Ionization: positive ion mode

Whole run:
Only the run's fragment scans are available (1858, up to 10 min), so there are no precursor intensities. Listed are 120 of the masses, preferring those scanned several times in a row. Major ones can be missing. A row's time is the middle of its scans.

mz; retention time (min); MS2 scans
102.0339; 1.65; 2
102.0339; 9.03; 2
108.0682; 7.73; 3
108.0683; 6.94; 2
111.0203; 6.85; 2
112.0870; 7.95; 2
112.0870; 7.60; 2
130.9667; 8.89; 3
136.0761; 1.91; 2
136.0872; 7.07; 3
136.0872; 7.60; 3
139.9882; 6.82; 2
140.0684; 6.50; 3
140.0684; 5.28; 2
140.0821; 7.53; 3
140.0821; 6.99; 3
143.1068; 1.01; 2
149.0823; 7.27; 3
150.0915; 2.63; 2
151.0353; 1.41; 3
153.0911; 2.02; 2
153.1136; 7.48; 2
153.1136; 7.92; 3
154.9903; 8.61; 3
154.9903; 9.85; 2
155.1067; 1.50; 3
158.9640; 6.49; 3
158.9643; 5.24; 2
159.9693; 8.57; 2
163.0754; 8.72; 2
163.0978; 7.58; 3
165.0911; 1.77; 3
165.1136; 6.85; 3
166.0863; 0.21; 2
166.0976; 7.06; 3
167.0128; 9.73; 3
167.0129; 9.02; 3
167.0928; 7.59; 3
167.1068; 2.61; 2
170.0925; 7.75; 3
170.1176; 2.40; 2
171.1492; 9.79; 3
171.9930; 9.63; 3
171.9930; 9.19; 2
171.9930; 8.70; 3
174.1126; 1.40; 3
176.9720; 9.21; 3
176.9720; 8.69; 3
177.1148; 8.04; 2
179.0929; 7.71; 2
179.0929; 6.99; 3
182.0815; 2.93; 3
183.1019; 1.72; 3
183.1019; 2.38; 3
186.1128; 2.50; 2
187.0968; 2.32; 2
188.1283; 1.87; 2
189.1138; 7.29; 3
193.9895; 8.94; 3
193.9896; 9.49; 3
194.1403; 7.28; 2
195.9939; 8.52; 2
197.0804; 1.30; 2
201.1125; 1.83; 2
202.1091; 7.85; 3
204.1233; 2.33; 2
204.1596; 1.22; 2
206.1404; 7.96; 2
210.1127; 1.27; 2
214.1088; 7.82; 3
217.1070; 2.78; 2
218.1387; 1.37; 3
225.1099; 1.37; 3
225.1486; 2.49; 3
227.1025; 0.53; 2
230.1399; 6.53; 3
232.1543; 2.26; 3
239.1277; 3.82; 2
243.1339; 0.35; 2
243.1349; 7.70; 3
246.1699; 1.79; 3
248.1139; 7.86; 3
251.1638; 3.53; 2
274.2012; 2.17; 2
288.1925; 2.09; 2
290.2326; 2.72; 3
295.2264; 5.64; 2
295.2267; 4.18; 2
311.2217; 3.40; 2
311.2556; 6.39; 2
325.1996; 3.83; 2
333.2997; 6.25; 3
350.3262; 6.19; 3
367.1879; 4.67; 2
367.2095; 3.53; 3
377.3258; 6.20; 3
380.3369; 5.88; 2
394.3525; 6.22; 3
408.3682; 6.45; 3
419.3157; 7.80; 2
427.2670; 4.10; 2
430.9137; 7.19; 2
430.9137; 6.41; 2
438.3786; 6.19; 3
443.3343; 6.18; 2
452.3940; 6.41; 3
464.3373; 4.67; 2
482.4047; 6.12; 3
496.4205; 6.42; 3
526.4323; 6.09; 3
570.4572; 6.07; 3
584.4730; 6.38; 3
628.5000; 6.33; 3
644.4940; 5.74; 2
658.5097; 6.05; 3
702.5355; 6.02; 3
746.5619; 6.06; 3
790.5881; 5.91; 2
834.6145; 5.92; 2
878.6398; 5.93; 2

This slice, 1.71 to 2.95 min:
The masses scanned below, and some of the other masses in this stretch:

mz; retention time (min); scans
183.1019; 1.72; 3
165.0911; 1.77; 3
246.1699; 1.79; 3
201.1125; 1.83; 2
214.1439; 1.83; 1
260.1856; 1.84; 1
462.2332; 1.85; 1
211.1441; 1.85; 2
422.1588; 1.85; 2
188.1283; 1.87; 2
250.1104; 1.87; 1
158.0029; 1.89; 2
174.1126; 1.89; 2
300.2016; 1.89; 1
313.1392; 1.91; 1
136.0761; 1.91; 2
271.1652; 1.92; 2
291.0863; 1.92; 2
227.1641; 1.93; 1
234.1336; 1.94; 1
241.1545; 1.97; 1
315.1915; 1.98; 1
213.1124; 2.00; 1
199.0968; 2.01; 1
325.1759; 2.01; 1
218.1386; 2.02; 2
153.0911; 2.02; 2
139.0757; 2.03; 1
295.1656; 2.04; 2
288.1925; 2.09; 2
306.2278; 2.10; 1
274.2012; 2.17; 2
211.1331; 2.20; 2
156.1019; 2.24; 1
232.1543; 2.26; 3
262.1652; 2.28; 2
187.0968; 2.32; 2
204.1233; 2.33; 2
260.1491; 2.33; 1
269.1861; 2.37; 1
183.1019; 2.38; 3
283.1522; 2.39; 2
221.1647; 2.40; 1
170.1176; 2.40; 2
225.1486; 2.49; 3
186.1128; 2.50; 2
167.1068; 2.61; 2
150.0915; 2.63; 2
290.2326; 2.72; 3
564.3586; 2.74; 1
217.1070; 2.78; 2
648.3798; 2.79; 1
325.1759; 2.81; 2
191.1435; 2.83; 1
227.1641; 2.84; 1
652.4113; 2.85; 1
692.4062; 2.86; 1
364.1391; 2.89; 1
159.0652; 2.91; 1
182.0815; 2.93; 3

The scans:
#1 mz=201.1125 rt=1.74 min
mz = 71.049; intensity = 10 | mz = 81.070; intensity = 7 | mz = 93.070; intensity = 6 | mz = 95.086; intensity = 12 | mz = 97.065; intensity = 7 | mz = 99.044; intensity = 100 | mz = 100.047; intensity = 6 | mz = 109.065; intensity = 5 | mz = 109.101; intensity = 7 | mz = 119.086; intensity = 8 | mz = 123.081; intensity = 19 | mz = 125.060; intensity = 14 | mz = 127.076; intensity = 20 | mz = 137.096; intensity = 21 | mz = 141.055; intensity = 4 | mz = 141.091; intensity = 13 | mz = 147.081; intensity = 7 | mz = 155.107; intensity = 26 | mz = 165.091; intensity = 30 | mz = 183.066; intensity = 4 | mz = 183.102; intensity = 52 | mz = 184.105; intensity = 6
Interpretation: Ion C10H17O4+, likely [M+H]+ of C10H16O4; structure open. Estimated probability 0.91.
Peak formulas, by exact mass:
183.102: C10H15O3+ (loss of H2O)
165.091: C10H13O2+ (loss of 2 H2O)
155.107: C9H15O2+ (loss of CH2O2)
147.081: C10H11O+ (loss of 3 H2O)
141.091: C8H13O2+ (loss of C2H4O2)
137.096: C9H13O+ (loss of CH2O2 + H2O)
127.076: C7H11O2+ (loss of C3H6O2)
125.060: C7H9O2+ (loss of C3H8O2)
123.081: C8H11O+ (loss of C2H6O3)
119.086: C9H11+
109.101: C8H13+ (loss of C2H4O4)
109.065: C7H9O+ (loss of C3H8O3)
99.044: C5H7O2+ (loss of C5H10O2)
97.065: C6H9O+ (loss of C4H8O3)
95.086: C7H11+ (loss of C3H6O4)
93.070: C7H9+ (loss of C3H8O4)
81.070: C6H9+ (loss of C4H8O4)
71.049: C4H7O+ (loss of C6H10O3)
Ranked candidates for C10H16O4 [M+H]+:
6,9-dioxo-decanoic acid, CC(=O)CCC(=O)CCCCC(=O)O, p=31%
something else, p=69%

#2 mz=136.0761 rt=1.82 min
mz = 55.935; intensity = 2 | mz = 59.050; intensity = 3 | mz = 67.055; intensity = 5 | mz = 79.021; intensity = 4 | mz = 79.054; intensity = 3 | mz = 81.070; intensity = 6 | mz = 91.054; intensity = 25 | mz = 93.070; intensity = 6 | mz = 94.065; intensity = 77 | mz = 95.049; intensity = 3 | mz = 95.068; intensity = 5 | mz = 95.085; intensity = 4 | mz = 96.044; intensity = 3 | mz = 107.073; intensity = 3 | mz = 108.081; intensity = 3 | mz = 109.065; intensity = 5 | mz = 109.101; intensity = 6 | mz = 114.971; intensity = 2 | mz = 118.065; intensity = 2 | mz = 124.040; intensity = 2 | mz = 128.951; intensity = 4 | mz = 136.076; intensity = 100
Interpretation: The ion is C8H10NO+. Estimated probability 1.00.
Peak formulas, by exact mass:
136.076: C8H10NO+ (precursor)
109.065: C7H9O+ (loss of HCN)
94.065: C6H8N+ (loss of C2H2O)
93.070: C7H9+ (loss of HNCO)
91.054: C7H7+ (loss of CH3NO)
81.070: C6H9+ (loss of C2HNO)
67.055: C5H7+ (loss of C3H3NO)
59.050: C3H7O+ (loss of C5H3N)

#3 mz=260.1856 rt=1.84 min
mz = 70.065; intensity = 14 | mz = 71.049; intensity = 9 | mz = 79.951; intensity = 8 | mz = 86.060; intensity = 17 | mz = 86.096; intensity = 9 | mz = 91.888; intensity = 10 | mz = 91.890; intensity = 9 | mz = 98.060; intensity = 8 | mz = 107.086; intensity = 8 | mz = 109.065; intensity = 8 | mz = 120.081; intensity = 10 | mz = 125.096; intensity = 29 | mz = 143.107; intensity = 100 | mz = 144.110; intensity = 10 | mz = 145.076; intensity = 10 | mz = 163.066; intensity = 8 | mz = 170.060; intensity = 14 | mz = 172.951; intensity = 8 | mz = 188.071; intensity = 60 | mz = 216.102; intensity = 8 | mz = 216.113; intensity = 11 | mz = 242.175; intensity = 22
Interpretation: The ion is C13H26NO4+. Estimated probability 0.99.
Peak formulas, by exact mass:
242.175: C13H24NO3+ (loss of H2O)
143.107: C8H15O2+ (loss of C5H11NO2)
125.096: C8H13O+ (loss of C5H13NO3)
120.081: C8H10N+
109.065: C7H9O+
107.086: C8H11+
98.060: C5H8NO+ (loss of C8H18O3)
86.096: C5H12N+ (loss of C8H14O4)
86.060: C4H8NO+ (loss of C9H18O3)
71.049: C4H7O+ (loss of C9H19NO3)
70.065: C4H8N+ (loss of C9H18O4)

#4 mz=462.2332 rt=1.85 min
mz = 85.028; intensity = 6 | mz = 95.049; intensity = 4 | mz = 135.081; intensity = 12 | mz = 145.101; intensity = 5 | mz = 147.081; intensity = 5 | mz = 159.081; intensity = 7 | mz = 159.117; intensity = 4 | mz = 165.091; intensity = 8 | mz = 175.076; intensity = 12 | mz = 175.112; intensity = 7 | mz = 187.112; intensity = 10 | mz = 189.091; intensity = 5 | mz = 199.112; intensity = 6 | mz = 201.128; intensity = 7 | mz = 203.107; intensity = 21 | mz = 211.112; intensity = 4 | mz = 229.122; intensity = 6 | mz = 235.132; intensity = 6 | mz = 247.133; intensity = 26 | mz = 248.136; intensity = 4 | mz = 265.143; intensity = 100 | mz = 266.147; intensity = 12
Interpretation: Ion C21H36NO10+, likely [M+NH4]+ of C21H32O10; structure open. Estimated probability 0.97.
Peak formulas, by exact mass:
265.143: C15H21O4+ (loss of C6H15NO6)
247.133: C15H19O3+
235.132: C14H19O3+
229.122: C15H17O2+
211.112: C15H15O+
203.107: C13H15O2+
201.128: C14H17O+
199.112: C14H15O+
189.091: C12H13O2+
187.112: C13H15O+
175.112: C12H15O+
175.076: C11H11O2+
165.091: C10H13O2+
159.117: C12H15+
159.081: C11H11O+
147.081: C10H11O+
145.101: C11H13+
135.081: C9H11O+
95.049: C6H7O+
85.028: C4H5O2+
Ranked candidates for C21H32O10 [M+NH4]+:
dihydrophaseic acid 4-O-glucoside, CC(C=CC1(O)C2(C)COC1(C)CC(OC1OC(CO)C(O)C(O)C1O)C2)=CC(=O)O, p=27%
CC1C2(OC3OC(CO)C(O)C(O)C3O)CC34CC(=O)OC3(CC(O)C4C)C1(C)CO2, p=5%
something else, p=68%

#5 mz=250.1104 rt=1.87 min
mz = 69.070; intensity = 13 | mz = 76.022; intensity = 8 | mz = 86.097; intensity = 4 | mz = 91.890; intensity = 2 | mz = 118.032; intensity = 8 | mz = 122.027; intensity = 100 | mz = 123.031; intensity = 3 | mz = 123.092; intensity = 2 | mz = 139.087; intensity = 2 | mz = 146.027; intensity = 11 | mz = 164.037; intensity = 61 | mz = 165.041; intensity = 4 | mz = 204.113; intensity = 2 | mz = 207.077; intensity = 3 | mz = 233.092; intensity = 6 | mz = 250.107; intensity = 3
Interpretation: Ion C10H20NO4S+, likely [M+H]+ of C10H19NO4S; structure open. Estimated probability 0.96. Class: Carboxylic acids and derivatives.
Peak formulas, by exact mass:
164.037: C5H10NO3S+ (loss of C5H10O)
146.027: C5H8NO2S+ (loss of C5H12O2)
122.027: C3H8NO2S+ (loss of C7H12O2)
118.032: C4H8NOS+ (loss of C6H12O3)
76.022: C2H6NS+ (loss of C8H14O4)
69.070: C5H9+ (loss of C5H11NO4S)
Ranked candidates for C10H19NO4S [M+H]+:
N-acetylfelinine*, CC(=O)NC(CSC(C)(C)CCO)C(=O)O, p=17%
CC(=O)NC(CSCCC(C)(C)O)C(=O)O, p=4%
something else, p=79%

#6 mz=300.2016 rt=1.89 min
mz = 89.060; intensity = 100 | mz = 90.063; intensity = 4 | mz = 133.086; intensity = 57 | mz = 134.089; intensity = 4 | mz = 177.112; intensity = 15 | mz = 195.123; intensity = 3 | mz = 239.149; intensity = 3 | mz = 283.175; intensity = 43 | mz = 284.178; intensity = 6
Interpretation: Best structure, with high confidence: Hexaethylene glycol, OCCOCCOCCOCCOCCOCCO (C12H26O7, [M+NH4]+). Estimated probability 0.94. Class: Organooxygen compounds.
Peak formulas, by exact mass:
283.175: C12H27O7+ (loss of NH3)
133.086: C6H13O3+ (*CCOCCOCCO)
89.060: C4H9O2+ (*CCOCCO)
Ranked candidates for C12H26O7 [M+NH4]+:
Hexaethylene glycol, OCCOCCOCCOCCOCCOCCO, p=94%
something else, p=6%

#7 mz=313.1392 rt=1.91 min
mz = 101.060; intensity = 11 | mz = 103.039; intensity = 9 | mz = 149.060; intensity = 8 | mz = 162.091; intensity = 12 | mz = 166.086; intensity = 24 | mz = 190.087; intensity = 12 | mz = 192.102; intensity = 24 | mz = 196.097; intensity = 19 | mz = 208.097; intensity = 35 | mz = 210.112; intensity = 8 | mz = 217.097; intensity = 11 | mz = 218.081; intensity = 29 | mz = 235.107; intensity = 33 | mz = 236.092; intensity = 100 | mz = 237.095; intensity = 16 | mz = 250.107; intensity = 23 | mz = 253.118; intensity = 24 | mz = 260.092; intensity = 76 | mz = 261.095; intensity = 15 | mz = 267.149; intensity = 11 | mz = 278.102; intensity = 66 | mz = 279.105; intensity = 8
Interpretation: Ion C14H21N2O6+, likely [M+H]+ of C14H20N2O6; structure open. Estimated probability 0.83.
Peak formulas, by exact mass:
278.102: C14H16NO5+ (loss of H2O + NH3)
260.092: C14H14NO4+ (loss of 2 H2O + NH3)
253.118: C12H17N2O4+ (loss of C2H4O2)
250.107: C13H16NO4+ (loss of CH5NO2)
236.092: C12H14NO4+ (loss of C2H7NO2)
235.107: C12H15N2O3+ (loss of C2H6O3)
218.081: C12H12NO3+
217.097: C12H13N2O2+
210.112: C11H16NO3+ (loss of C3H5NO3)
208.097: C11H14NO3+ (loss of C3H7NO3)
196.097: C10H14NO3+ (loss of C4H7NO3)
192.102: C11H14NO2+ (loss of C3H7NO4)
190.087: C11H12NO2+ (loss of C3H9NO4)
166.086: C9H12NO2+ (loss of C5H9NO4)
162.091: C10H12NO+ (loss of C4H9NO5)
149.060: C9H9O2+ (loss of C5H12N2O4)
103.039: C4H7O3+
101.060: C5H9O2+

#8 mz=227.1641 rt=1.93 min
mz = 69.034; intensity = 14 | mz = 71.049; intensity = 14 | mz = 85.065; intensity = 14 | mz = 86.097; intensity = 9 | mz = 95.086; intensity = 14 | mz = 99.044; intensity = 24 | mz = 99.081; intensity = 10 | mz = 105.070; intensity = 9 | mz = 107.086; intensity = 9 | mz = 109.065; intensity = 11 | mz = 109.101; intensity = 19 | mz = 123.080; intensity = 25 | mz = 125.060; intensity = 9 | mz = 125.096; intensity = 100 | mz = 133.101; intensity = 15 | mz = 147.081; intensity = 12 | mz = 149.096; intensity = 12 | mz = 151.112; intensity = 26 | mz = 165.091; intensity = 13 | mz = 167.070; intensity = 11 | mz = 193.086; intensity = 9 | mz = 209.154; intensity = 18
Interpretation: The ion is C13H23O3+. Estimated probability 1.00.
Peak formulas, by exact mass:
209.154: C13H21O2+ (loss of H2O)
165.091: C10H13O2+
151.112: C10H15O+ (loss of C3H8O2)
149.096: C10H13O+
147.081: C10H11O+
133.101: C10H13+
125.096: C8H13O+ (loss of C5H10O2)
125.060: C7H9O2+ (loss of C6H14O)
123.080: C8H11O+ (loss of C5H12O2)
109.101: C8H13+ (loss of C5H10O3)
109.065: C7H9O+ (loss of C6H14O2)
107.086: C8H11+ (loss of C5H12O3)
105.070: C8H9+
99.081: C6H11O+ (loss of C7H12O2)
99.044: C5H7O2+ (loss of C8H16O)
95.086: C7H11+ (loss of C6H12O3)
85.065: C5H9O+ (loss of C8H14O2)
71.049: C4H7O+ (loss of C9H16O2)
69.034: C4H5O+ (loss of C9H18O2)

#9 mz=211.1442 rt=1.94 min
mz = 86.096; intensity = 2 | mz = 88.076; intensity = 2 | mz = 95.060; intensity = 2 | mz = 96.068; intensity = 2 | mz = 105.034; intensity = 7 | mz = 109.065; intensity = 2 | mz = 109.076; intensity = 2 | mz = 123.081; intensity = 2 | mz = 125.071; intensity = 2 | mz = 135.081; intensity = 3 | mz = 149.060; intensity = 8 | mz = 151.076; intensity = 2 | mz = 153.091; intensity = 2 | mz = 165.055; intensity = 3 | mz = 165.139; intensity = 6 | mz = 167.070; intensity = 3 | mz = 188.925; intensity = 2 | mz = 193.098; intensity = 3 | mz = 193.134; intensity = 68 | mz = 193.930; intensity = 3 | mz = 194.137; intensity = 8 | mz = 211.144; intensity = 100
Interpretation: The ion is C11H19N2O2+. Estimated probability 1.00.
Peak formulas, by exact mass:
211.144: C11H19N2O2+ (precursor)
193.134: C11H17N2O+ (loss of H2O)
165.139: C10H17N2+ (loss of CH2O2)
105.034: C7H5O+

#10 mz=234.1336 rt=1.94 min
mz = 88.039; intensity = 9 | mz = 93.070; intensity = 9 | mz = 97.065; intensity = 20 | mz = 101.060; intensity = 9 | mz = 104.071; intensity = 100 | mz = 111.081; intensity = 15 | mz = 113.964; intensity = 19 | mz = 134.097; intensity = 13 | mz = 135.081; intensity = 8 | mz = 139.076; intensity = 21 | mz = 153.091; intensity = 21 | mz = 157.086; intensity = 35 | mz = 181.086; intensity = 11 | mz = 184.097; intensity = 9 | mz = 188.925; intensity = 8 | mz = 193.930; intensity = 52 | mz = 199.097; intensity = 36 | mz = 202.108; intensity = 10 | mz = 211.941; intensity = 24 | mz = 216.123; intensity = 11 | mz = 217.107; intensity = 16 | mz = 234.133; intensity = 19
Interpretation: The ion is C10H20NO5+. Estimated probability 0.95.
Peak formulas, by exact mass:
234.133: C10H20NO5+ (precursor)
217.107: C10H17O5+ (loss of NH3)
216.123: C10H18NO4+ (loss of H2O)
202.108: C9H16NO4+ (loss of CH4O)
199.097: C10H15O4+ (loss of H2O + NH3)
184.097: C9H14NO3+
181.086: C10H13O3+ (loss of 2 H2O + NH3)
157.086: C8H13O3+ (loss of C2H7NO2)
153.091: C9H13O2+
139.076: C8H11O2+
135.081: C9H11O+
111.081: C7H11O+ (loss of C3H9NO4)
101.060: C5H9O2+ (loss of C5H11NO3)
97.065: C6H9O+ (loss of C4H11NO4)
93.070: C7H9+

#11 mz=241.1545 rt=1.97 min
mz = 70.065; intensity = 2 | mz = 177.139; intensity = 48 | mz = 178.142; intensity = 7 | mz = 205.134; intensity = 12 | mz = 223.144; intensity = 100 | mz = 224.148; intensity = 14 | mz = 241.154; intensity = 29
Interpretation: The ion is C12H21N2O3+. Estimated probability 0.99.
Peak formulas, by exact mass:
241.154: C12H21N2O3+ (precursor)
223.144: C12H19N2O2+ (loss of H2O)
205.134: C12H17N2O+ (loss of 2 H2O)
177.139: C11H17N2+ (loss of CH2O2 + H2O)

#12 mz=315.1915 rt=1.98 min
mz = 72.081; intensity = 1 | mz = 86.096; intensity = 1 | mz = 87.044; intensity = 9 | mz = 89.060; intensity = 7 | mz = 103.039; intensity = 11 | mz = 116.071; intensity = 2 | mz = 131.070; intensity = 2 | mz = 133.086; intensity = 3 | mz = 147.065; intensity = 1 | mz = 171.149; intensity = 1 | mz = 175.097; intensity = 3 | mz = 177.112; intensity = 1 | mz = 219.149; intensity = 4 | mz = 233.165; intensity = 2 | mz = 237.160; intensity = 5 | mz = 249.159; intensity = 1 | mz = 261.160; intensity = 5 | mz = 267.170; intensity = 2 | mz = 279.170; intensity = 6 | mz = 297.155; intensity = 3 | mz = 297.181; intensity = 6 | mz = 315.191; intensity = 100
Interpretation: Ion C15H27N2O5+, likely [M+H]+ of C15H26N2O5; structure open. Estimated probability 0.91.
Peak formulas, by exact mass:
315.191: C15H27N2O5+ (precursor)
297.181: C15H25N2O4+ (loss of H2O)
279.170: C15H23N2O3+ (loss of 2 H2O)
267.170: C14H23N2O3+ (loss of CH4O2)
261.160: C15H21N2O2+ (loss of 3 H2O)
249.159: C14H21N2O2+
237.160: C13H21N2O2+ (loss of C2H6O3)
233.165: C14H21N2O+
219.149: C13H19N2O+
177.112: C8H17O4+ (loss of C7H10N2O)
175.097: C8H15O4+ (loss of C7H12N2O)
171.149: C9H19N2O+ (loss of C6H8O4)
147.065: C6H11O4+ (loss of C9H16N2O)
133.086: C6H13O3+ (loss of C9H14N2O2)
131.070: C6H11O3+ (loss of C9H16N2O2)
116.071: C5H10NO2+ (loss of C10H17NO3)
103.039: C4H7O3+
89.060: C4H9O2+
87.044: C4H7O2+
86.096: C5H12N+
72.081: C4H10N+

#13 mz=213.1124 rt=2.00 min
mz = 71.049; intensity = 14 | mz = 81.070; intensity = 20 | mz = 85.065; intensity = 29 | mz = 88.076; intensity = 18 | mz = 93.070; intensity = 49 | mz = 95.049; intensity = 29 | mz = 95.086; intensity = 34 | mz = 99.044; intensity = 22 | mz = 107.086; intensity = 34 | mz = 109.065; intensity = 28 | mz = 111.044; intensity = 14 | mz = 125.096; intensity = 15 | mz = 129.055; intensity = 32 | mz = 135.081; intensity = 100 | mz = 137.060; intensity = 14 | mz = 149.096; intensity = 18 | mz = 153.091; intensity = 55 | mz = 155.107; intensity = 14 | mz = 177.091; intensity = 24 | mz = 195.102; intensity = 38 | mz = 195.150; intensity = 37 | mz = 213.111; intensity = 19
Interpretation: The ion is C11H17O4+. Estimated probability 1.00.
Peak formulas, by exact mass:
213.111: C11H17O4+ (precursor)
195.102: C11H15O3+ (loss of H2O)
177.091: C11H13O2+ (loss of 2 H2O)
155.107: C9H15O2+ (loss of C2H2O2)
153.091: C9H13O2+ (loss of C2H4O2)
149.096: C10H13O+ (loss of CH2O2 + H2O)
137.060: C8H9O2+ (loss of C3H8O2)
135.081: C9H11O+ (loss of C2H6O3)
129.055: C6H9O3+ (loss of C5H8O)
125.096: C8H13O+ (loss of C3H4O3)
111.044: C6H7O2+ (loss of C5H10O2)
109.065: C7H9O+ (loss of C4H8O3)
107.086: C8H11+ (loss of C3H6O4)
99.044: C5H7O2+ (loss of C6H10O2)
95.086: C7H11+ (loss of C4H6O4)
95.049: C6H7O+ (loss of C5H10O3)
93.070: C7H9+ (loss of C4H8O4)
85.065: C5H9O+ (loss of C6H8O3)
81.070: C6H9+ (loss of C5H8O4)
71.049: C4H7O+ (loss of C7H10O3)

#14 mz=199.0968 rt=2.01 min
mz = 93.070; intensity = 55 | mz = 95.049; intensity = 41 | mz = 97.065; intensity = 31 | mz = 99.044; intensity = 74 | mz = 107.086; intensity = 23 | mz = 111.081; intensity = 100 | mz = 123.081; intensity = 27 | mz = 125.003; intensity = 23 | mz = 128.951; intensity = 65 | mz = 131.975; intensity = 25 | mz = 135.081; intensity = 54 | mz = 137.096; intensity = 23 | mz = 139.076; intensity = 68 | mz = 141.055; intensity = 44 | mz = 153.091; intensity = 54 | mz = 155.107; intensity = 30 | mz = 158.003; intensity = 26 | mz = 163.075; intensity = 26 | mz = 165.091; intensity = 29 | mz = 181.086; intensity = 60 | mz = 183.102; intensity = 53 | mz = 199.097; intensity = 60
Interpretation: Best ion formula, uncertain: C10H15O4+. Estimated probability 0.63.
Peak formulas, by exact mass:
199.097: C10H15O4+ (precursor)
181.086: C10H13O3+ (loss of H2O)
163.075: C10H11O2+ (loss of 2 H2O)
155.107: C9H15O2+ (loss of CO2)
153.091: C9H13O2+ (loss of CH2O2)
141.055: C7H9O3+ (loss of C3H6O)
139.076: C8H11O2+ (loss of C2H4O2)
137.096: C9H13O+ (loss of CH2O3)
135.081: C9H11O+ (loss of CH2O2 + H2O)
123.081: C8H11O+ (loss of C2H4O3)
111.081: C7H11O+ (loss of C3H4O3)
107.086: C8H11+ (loss of C2H4O4)
99.044: C5H7O2+ (loss of C5H8O2)
97.065: C6H9O+ (loss of C4H6O3)
95.049: C6H7O+ (loss of C4H8O3)
93.070: C7H9+ (loss of C3H6O4)

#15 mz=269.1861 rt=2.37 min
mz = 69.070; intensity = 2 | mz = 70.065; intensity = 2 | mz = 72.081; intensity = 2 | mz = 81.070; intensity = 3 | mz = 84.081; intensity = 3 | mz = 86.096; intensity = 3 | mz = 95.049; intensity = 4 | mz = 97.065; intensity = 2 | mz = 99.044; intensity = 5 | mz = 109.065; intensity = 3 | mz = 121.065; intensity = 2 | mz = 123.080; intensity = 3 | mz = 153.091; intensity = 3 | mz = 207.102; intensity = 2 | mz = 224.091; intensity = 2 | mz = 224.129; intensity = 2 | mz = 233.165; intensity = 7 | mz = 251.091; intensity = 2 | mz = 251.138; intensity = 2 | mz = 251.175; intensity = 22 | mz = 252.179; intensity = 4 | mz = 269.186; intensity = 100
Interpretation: Best ion formula, uncertain: C14H25N2O3+. Estimated probability 0.61.
Peak formulas, by exact mass:
269.186: C14H25N2O3+ (precursor)
251.175: C14H23N2O2+ (loss of H2O)
233.165: C14H21N2O+ (loss of 2 H2O)
224.129: C12H18NO3+ (loss of C2H7N)
153.091: C9H13O2+ (loss of C5H12N2O)
123.080: C8H11O+ (loss of C6H14N2O2)
121.065: C8H9O+ (loss of C6H16N2O2)
109.065: C7H9O+ (loss of C7H16N2O2)
99.044: C5H7O2+ (loss of C9H18N2O)
97.065: C6H9O+ (loss of C8H16N2O2)
95.049: C6H7O+ (loss of C8H18N2O2)
86.096: C5H12N+ (loss of C9H13NO3)
84.081: C5H10N+ (loss of C9H15NO3)
81.070: C6H9+ (loss of C8H16N2O3)
72.081: C4H10N+ (loss of C10H15NO3)
70.065: C4H8N+ (loss of C10H17NO3)
69.070: C5H9+

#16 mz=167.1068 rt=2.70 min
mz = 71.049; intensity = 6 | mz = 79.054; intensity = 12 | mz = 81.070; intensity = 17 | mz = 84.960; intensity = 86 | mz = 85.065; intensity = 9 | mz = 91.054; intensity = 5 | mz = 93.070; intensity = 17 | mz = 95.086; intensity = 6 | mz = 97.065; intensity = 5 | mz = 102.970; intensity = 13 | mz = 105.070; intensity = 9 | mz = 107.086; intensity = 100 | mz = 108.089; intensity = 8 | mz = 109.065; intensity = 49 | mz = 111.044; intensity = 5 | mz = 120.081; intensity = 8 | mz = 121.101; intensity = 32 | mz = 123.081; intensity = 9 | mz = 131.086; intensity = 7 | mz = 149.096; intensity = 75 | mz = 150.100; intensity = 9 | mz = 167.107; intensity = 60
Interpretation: The ion is C10H15O2+. Estimated probability 1.00.
Peak formulas, by exact mass:
167.107: C10H15O2+ (precursor)
149.096: C10H13O+ (loss of H2O)
131.086: C10H11+ (loss of 2 H2O)
123.081: C8H11O+ (loss of C2H4O)
121.101: C9H13+ (loss of CH2O2)
111.044: C6H7O2+ (loss of C4H8)
109.065: C7H9O+ (loss of C3H6O)
107.086: C8H11+ (loss of C2H4O2)
105.070: C8H9+ (loss of C2H6O2)
97.065: C6H9O+ (loss of C4H6O)
95.086: C7H11+ (loss of C3H4O2)
93.070: C7H9+ (loss of C3H6O2)
91.054: C7H7+ (loss of C3H8O2)
85.065: C5H9O+ (loss of C5H6O)
81.070: C6H9+ (loss of C4H6O2)
79.054: C6H7+ (loss of C4H8O2)
71.049: C4H7O+ (loss of C6H8O)

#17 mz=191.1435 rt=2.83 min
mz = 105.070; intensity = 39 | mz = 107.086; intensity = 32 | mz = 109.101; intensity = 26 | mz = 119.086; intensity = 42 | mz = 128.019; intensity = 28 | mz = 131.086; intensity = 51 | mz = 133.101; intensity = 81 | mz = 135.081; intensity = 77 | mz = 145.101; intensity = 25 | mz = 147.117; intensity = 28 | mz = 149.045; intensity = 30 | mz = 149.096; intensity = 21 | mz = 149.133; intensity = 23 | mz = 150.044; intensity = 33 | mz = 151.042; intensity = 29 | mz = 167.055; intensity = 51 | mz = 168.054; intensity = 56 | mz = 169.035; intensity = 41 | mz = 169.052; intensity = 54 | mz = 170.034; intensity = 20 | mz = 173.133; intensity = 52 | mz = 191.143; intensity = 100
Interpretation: The ion is C13H19O+. Estimated probability 0.99.
Peak formulas, by exact mass:
191.143: C13H19O+ (precursor)
173.133: C13H17+ (loss of H2O)
149.133: C11H17+ (loss of C2H2O)
149.096: C10H13O+ (loss of C3H6)
147.117: C11H15+ (loss of C2H4O)
145.101: C11H13+ (loss of C2H6O)
135.081: C9H11O+ (loss of C4H8)
133.101: C10H13+ (loss of C3H6O)
131.086: C10H11+ (loss of C3H8O)
119.086: C9H11+ (loss of C4H8O)
109.101: C8H13+ (loss of C5H6O)
107.086: C8H11+ (loss of C5H8O)
105.070: C8H9+ (loss of C5H10O)
Ranked candidates for C13H18O [M+H]+:
4-(2,6,6-trimethylcyclohex-2-en-1-ylidene)but-3-en-2-one, CC(=O)C=C=C1C(C)=CCCC1(C)C, p=13%
4-(2,4,4-trimethylcyclohexa-1,5-dien-1-yl)but-3-en-2-one, CC(=O)C=CC1=C(C)CC(C)(C)C=C1, p=5%
something else, p=82%

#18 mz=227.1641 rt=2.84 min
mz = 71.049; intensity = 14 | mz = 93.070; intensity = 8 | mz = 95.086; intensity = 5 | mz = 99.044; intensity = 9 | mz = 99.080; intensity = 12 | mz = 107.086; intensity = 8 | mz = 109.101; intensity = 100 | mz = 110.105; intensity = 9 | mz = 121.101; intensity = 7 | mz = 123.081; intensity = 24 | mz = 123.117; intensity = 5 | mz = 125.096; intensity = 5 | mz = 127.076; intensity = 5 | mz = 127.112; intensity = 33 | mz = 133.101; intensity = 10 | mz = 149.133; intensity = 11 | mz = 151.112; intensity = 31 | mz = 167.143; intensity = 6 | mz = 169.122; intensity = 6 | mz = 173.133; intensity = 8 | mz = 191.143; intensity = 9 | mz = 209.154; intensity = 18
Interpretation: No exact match. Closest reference: 6-[(2Z)-pent-2-en-1-yl]oxan-2-one, CCC=CCC1CCCC(=O)O1 ([M+H]+ 169.1223), shifted by +58.0419 (+C3H6O). So [M+H]+ of C13H22O3. Treat the relationship as a lead only.
Peak formulas, by exact mass:
209.154: C13H21O2+ (loss of H2O)
191.143: C13H19O+ (loss of 2 H2O)
169.122: C10H17O2+ (loss of C3H6O)
167.143: C11H19O+ (loss of C2H4O2)
151.112: C10H15O+ (loss of C3H8O2)
133.101: C10H13+
127.112: C8H15O+ (loss of C5H8O2)
127.076: C7H11O2+ (loss of C6H12O)
125.096: C8H13O+ (loss of C5H10O2)
123.117: C9H15+ (loss of C4H8O3)
123.081: C8H11O+ (loss of C5H12O2)
109.101: C8H13+ (loss of C5H10O3)
107.086: C8H11+ (loss of C5H12O3)
99.044: C5H7O2+ (loss of C8H16O)
95.086: C7H11+ (loss of C6H12O3)
93.070: C7H9+ (loss of C6H14O3)
71.049: C4H7O+ (loss of C9H16O2)

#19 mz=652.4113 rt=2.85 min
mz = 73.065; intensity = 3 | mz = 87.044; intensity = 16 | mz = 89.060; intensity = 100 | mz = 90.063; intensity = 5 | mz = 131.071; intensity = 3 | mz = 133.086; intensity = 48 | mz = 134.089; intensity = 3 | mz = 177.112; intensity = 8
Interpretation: Tentative: HO-PEG14-OH (C28H58O15, [M+NH4]+), OCCOCCOCCOCCOCCOCCOCCOCCOCCOCCOCCOCCOCCOCCO, or a close isomer.
Peak formulas, by exact mass:
177.112: C8H17O4+
133.086: C6H13O3+
131.071: C6H11O3+
89.060: C4H9O2+
87.044: C4H7O2+
73.065: C4H9O+

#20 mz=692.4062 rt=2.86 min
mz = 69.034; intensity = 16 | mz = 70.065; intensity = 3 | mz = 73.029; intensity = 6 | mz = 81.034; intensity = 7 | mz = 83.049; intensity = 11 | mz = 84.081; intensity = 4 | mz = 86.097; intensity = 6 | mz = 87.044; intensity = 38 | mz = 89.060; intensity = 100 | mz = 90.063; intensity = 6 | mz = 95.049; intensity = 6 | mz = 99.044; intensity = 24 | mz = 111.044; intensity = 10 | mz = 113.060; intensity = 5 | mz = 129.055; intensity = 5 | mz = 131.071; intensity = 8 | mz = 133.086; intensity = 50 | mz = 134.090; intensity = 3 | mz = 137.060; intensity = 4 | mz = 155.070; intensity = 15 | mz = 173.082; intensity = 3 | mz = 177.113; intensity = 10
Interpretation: Ion C30H62NO16+, likely [M+NH4]+ of C30H58O16; structure open. Estimated probability 0.95.
Peak formulas, by exact mass:
177.113: C8H17O4+
155.070: C8H11O3+
137.060: C8H9O2+
133.086: C6H13O3+
131.071: C6H11O3+
129.055: C6H9O3+
113.060: C6H9O2+
111.044: C6H7O2+
99.044: C5H7O2+
95.049: C6H7O+
89.060: C4H9O2+
87.044: C4H7O2+
83.049: C5H7O+
81.034: C5H5O+
73.029: C3H5O2+
69.034: C4H5O+
Ranked candidates for C30H58O16 [M+NH4]+:
OCCOCCOCCOCCOCCOCCOC1COC2C(OCCOCCOCCOCCOCCOCCO)COC12 (in silico), p=13%
O=C(O)CCCCC(=O)OCCOCCOCCOCCOCCOCCOCCOCCOCCOCCOCCOCCO, p=5%
O=C(CCCCC(=O)OCCOCCOCCOCCOCCOCCO)OCCOCCOCCOCCOCCOCCO (in silico), p=3%
something else, p=79%

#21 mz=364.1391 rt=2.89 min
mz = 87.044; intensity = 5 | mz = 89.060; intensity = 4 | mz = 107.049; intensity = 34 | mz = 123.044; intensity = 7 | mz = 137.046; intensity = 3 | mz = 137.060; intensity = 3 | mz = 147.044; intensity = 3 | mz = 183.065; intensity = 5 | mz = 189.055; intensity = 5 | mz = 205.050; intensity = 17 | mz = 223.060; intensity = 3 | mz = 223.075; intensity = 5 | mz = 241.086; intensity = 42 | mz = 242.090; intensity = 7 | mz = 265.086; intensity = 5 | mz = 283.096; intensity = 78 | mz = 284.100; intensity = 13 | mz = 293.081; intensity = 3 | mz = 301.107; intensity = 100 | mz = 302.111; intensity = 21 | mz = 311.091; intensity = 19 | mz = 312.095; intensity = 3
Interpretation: Ion C18H22NO7+, likely [M+NH4]+ of C18H18O7; structure open. Estimated probability 0.99.
Peak formulas, by exact mass:
311.091: C18H15O5+ (loss of 2 H2O + NH3)
301.107: C17H17O5+ (loss of CH5NO2)
283.096: C17H15O4+
265.086: C17H13O3+
241.086: C15H13O3+ (loss of C3H9NO4)
223.075: C15H11O2+
205.050: C11H9O4+ (loss of C7H13NO3)
189.055: C11H9O3+ (loss of C7H13NO4)
183.065: C9H11O4+ (loss of C9H11NO3)
123.044: C7H7O2+
107.049: C7H7O+
89.060: C4H9O2+
87.044: C4H7O2+

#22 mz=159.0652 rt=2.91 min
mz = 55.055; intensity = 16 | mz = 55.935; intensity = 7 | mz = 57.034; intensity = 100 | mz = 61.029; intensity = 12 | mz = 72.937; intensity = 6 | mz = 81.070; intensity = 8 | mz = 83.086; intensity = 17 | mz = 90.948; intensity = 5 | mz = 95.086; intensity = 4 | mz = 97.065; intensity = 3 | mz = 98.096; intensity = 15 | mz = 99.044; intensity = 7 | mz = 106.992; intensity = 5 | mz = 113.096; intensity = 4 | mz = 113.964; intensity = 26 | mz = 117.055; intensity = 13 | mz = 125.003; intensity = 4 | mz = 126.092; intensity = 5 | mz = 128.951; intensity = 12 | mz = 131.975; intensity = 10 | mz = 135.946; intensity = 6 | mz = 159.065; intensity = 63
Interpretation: The ion is C7H11O4+. Estimated probability 0.93.
Peak formulas, by exact mass:
159.065: C7H11O4+ (precursor)
117.055: C5H9O3+ (loss of C2H2O)
99.044: C5H7O2+ (loss of C2H4O2)
81.070: C6H9+ (loss of CH2O4)
61.029: C2H5O2+ (loss of C5H6O2)
57.034: C3H5O+ (loss of C4H6O3)
55.055: C4H7+ (loss of C3H4O4)
Ranked candidates:
[(E)-3-acetyloxyprop-2-enyl] acetate, CC(=O)OC=CCOC(C)=O as [M+H]+, p=8%
2-acetyloxyprop-1-enyl acetate, CC(=O)OC=C(C)OC(C)=O as [M+H]+, p=7%
Glyceryl diacetate, CC(=O)OCC(CO)OC(C)=O as [M+H-H2O]+, p=5%
something else, p=80%

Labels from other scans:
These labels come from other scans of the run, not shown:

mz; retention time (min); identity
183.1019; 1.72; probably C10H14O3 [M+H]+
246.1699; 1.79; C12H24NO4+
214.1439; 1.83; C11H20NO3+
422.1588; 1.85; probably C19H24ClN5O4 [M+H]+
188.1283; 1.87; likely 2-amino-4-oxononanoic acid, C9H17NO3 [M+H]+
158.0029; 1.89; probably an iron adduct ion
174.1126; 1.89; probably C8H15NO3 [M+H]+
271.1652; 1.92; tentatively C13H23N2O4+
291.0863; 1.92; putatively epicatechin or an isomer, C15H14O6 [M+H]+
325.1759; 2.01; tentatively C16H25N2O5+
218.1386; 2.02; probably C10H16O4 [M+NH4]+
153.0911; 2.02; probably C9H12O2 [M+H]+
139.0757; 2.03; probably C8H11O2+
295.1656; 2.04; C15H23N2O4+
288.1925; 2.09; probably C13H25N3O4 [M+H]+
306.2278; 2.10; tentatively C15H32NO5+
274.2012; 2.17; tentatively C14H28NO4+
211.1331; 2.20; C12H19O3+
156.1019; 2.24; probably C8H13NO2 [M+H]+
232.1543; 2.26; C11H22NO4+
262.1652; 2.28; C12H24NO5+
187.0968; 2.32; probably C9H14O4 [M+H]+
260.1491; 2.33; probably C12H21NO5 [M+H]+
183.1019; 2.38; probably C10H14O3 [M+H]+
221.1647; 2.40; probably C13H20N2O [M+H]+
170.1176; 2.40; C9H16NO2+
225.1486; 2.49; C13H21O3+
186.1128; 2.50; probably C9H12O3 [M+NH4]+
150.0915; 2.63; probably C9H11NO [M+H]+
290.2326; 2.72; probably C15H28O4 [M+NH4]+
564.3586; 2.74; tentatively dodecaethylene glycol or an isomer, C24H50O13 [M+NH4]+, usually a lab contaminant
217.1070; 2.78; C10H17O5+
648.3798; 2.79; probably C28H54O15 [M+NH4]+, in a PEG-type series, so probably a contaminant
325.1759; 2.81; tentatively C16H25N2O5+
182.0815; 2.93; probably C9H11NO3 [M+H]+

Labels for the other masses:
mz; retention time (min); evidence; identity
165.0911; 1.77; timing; probably [M+H-2H2O]+ of the molecule that gives 201.1125 (C10H16O4)
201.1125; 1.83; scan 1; probably C10H16O4 [M+H]+
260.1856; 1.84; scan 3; C13H26NO4+
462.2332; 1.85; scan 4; probably C21H32O10 [M+NH4]+
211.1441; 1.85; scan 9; C11H19N2O2+
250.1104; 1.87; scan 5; probably C10H19NO4S [M+H]+
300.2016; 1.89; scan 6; Hexaethylene glycol, C12H26O7 [M+NH4]+, usually a lab contaminant
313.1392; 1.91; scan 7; probably C14H20N2O6 [M+H]+
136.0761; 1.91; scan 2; C8H10NO+
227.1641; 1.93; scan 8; C13H23O3+
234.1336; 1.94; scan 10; C10H20NO5+
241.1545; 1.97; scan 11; C12H21N2O3+
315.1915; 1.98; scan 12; probably C15H26N2O5 [M+H]+
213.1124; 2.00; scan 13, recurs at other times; C11H17O4+ (perhaps background, or a peak's tail)
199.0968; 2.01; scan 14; tentatively C10H15O4+
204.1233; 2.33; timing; probably [M+NH4]+ of the molecule that gives 187.0968 (C9H14O4)
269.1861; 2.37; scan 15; tentatively C14H25N2O3+
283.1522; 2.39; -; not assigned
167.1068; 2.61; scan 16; C10H15O2+
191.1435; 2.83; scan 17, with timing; probably [M+H-2H2O]+ of the molecule that gives 227.1641 (C13H22O3)
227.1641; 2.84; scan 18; probably C13H22O3 [M+H]+
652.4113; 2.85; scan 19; tentatively HO-PEG14-OH or an isomer, C28H58O15 [M+NH4]+, usually a lab contaminant
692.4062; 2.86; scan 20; probably C30H58O16 [M+NH4]+, in a PEG-type series, so probably a contaminant
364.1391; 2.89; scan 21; probably C18H18O7 [M+NH4]+
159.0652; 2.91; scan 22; C7H11O4+

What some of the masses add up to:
- At 1.83 min, 2 masses probably come from one molecule, C10H16O4: 201.1125 [M+H]+ and 165.0911 [M+H-2H2O]+.
- At 2.32 min, 2 masses probably come from one molecule, C9H14O4: 187.0968 [M+H]+ and 204.1233 [M+NH4]+.
- At 2.84 min, 2 masses probably come from one molecule, C13H22O3: 227.1641 [M+H]+ and 191.1435 [M+H-2H2O]+.